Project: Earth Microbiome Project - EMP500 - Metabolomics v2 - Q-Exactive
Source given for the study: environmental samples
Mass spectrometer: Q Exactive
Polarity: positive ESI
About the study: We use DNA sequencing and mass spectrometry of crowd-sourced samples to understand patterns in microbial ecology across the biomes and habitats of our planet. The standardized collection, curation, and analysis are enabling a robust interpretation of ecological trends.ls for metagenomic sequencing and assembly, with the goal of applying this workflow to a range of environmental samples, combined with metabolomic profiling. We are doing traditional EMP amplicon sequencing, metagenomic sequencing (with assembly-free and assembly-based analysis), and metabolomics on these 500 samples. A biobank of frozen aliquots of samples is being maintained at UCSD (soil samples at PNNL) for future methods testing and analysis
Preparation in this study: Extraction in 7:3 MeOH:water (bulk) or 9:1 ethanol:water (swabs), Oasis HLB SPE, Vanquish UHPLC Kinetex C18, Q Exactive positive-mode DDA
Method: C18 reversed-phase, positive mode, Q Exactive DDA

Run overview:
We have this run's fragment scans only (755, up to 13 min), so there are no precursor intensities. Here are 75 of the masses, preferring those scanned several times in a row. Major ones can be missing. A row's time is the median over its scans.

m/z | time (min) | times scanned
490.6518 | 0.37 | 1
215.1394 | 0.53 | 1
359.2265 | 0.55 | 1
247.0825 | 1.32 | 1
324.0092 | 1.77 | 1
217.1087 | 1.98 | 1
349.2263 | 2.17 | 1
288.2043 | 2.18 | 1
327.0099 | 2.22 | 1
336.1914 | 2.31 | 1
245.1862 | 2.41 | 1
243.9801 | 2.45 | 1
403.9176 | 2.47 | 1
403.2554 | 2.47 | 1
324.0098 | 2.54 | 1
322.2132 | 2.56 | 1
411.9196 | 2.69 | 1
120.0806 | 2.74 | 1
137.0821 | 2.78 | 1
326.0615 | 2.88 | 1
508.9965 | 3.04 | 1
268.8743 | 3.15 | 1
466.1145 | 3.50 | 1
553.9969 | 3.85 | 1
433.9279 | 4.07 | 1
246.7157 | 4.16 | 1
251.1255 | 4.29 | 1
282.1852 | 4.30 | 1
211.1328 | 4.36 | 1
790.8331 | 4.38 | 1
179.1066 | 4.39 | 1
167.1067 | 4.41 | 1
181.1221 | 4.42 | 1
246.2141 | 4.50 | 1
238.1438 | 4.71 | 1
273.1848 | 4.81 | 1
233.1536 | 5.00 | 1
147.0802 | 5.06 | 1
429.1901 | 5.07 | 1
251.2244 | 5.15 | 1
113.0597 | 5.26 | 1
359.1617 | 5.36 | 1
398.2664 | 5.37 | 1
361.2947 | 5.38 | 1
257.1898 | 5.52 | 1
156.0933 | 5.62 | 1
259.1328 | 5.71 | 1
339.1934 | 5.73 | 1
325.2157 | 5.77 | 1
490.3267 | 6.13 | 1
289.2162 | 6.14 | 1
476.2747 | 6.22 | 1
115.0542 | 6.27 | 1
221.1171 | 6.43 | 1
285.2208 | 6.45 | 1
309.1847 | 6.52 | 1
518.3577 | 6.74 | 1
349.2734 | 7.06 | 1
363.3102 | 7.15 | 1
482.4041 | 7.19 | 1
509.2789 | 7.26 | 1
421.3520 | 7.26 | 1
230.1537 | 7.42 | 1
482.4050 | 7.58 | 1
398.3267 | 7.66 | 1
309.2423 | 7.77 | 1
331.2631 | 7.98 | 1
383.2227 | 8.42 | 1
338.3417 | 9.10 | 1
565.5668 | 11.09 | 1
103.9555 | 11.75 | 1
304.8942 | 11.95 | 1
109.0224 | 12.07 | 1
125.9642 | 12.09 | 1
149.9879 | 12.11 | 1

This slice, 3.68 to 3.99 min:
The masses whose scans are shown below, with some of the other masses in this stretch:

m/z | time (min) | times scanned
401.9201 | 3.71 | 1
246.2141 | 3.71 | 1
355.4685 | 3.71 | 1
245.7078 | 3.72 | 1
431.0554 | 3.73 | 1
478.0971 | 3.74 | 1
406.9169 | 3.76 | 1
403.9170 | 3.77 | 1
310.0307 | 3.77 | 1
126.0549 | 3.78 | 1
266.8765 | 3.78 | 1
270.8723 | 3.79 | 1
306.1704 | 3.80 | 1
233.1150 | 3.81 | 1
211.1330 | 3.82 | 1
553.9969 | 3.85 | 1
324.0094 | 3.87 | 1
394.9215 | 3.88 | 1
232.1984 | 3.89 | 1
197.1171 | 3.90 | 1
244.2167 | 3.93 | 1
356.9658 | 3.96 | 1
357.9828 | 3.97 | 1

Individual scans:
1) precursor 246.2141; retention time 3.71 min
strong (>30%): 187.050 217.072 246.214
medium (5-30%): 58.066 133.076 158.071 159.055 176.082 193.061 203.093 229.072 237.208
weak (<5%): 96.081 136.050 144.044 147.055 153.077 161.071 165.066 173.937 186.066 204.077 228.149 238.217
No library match. No formula scored well.

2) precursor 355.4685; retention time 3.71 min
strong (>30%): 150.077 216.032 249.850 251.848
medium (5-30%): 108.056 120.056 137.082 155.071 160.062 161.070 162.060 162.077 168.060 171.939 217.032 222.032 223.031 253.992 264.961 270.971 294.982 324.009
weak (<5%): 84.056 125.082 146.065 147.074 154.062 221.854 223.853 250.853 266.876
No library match. No formula scored well. By mass alone: 155.071 C8H11O3+, 150.077 C6H8N5+, 137.082 C6H9N4+, 120.056 C6H6N3+, 108.056 C5H6N3+.

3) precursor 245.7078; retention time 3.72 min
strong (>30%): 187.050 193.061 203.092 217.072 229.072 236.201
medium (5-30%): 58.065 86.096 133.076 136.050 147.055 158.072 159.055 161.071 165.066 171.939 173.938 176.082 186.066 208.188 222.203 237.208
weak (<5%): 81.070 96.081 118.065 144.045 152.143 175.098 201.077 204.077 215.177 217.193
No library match. No formula scored well.

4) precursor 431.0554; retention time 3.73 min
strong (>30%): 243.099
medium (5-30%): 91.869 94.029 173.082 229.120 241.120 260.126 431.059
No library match. No formula scored well. By mass alone: 173.082 C9H9N4+, 94.029 C5H4NO+.

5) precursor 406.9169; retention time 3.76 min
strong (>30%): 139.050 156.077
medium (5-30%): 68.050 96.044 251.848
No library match. No formula scored well. By mass alone: 156.077 C6H10N3O2+, 139.050 C6H7N2O2+, 96.044 C5H6NO+, 68.050 C4H6N+.

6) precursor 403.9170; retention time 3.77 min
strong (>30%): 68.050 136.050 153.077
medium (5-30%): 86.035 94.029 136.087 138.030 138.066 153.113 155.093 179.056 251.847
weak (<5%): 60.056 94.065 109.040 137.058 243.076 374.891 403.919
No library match. No formula scored well. By mass alone: 155.093 C6H11N4O+, 153.113 C7H13N4+, 153.077 C6H9N4O+, 138.066 C6H8N3O+, 138.030 C5H4N3O2+, 136.087 C7H10N3+, 94.029 C5H4NO+, 68.050 C4H6N+.

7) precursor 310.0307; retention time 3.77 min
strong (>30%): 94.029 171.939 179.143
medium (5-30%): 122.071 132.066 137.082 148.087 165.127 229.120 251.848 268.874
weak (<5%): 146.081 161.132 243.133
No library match. No formula scored well. By mass alone: 132.066 C5H10NO3+, 94.029 C5H4NO+.

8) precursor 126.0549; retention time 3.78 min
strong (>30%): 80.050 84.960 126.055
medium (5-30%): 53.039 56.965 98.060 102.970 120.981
Ion C6H8NO2+, likely [M+H]+ of C6H7NO2; structure open. Some main peaks are unassigned, so the spectrum may be mixed.

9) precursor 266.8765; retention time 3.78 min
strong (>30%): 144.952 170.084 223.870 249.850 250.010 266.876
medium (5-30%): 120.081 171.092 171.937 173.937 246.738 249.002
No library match. No formula scored well. Neutral losses: NH3 to 249.850, HNCO to 223.870.

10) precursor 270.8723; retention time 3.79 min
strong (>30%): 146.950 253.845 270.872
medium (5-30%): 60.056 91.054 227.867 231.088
Likely inorganic or metal-containing ion.

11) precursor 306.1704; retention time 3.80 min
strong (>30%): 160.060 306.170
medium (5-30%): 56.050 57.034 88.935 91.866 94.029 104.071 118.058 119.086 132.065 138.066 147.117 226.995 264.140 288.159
Best formula C17H23NO4 as [M+H]+; not identified further.
Fragment ions: 56.050 C3H6N+; 57.034 C3H5O+; 94.029 C5H4NO+; 104.071 C4H10NO2+; 119.086 C9H11+ (C8H13NO4 lost); 132.065 C5H10NO3+ (C12H14O lost); 147.117 C11H15+ (C6H9NO4 lost); 160.060 C6H10NO4+ (C11H14 lost); 288.159 C17H22NO3+ (H2O lost); 306.170 C17H24NO4+ precursor

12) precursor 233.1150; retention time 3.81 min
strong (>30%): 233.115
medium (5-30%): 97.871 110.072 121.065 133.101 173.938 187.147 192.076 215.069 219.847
Ion C12H18NaO3+, likely [M+Na]+ of C12H18O3; structure open. Another ion of the same compound would help confirm this.
Fragment ions: 121.065 C8H9O+ (C4H9NaO2 lost); 133.101 C10H13+ (C2H5NaO3 lost); 233.115 C12H18NaO3+ precursor

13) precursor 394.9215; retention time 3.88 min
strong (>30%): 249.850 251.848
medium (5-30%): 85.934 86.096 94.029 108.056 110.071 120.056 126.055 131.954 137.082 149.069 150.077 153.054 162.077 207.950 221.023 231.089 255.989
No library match. No formula scored well. By mass alone: 162.077 C7H8N5+, 137.082 C6H9N4+, 126.055 C6H8NO2+, 120.056 C6H6N3+, 110.071 C5H8N3+, 108.056 C5H6N3+, 94.029 C5H4NO+, 86.096 C5H12N+.

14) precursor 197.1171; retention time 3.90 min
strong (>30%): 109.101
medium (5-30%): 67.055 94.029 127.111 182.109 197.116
The ion is C11H17O3+.
Ranked candidates: (2,5,5-trimethyl-4-oxocyclohex-2-en-1-yl) acetate, CC(=O)OC1CC(C)(C)C(=O)C=C1C as [M+H]+ (0.08); COC(=O)C12CCCCC1CC(=O)C2 as [M+H]+ (0.05); Methyl camphorate, (+)-, COC(=O)C1CCC(C)(C(=O)O)C1(C)C as [M+H-H2O]+ (0.04); something else (0.83)
Fragment ions: 67.055 C5H7+ (C6H10O3 lost); 109.101 C8H13+ (C3H4O3 lost); 127.111 C8H15O+ (C3H2O2 lost); 197.116 C11H17O3+ precursor

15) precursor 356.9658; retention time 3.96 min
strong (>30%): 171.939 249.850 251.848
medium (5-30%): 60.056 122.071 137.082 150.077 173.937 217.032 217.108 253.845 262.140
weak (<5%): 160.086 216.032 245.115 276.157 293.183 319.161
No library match. No formula scored well. By mass alone: 150.077 C6H8N5+, 137.082 C6H9N4+, 122.071 C6H8N3+.

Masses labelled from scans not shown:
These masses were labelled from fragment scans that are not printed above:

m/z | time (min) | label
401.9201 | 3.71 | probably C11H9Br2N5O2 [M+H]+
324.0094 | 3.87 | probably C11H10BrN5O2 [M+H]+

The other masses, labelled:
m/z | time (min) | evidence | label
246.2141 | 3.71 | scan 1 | unknown
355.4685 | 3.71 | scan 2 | unknown
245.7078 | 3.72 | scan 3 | unknown
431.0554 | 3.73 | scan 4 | unknown
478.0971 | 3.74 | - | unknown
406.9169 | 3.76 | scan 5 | unknown
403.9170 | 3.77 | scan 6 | unknown
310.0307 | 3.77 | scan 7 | unknown
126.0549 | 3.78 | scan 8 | probably C6H7NO2 [M+H]+ (the spectrum may be mixed)
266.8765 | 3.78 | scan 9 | unknown
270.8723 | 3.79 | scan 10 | probably an inorganic or metal-containing ion
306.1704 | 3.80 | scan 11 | probably C17H23NO4 [M+H]+
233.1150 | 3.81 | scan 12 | probably C12H18O3 [M+Na]+
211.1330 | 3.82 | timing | probably [M+H]+ of the molecule that gives 233.1150 (C12H18O3)
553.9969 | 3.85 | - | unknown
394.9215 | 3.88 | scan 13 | unknown
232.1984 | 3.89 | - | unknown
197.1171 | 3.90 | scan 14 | C11H17O3+
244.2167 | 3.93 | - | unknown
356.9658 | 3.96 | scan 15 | unknown
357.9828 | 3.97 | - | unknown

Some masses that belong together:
- At 3.81 min, 2 masses probably come from one molecule, C12H18O3: 233.1150 [M+Na]+ and 211.1330 [M+H]+.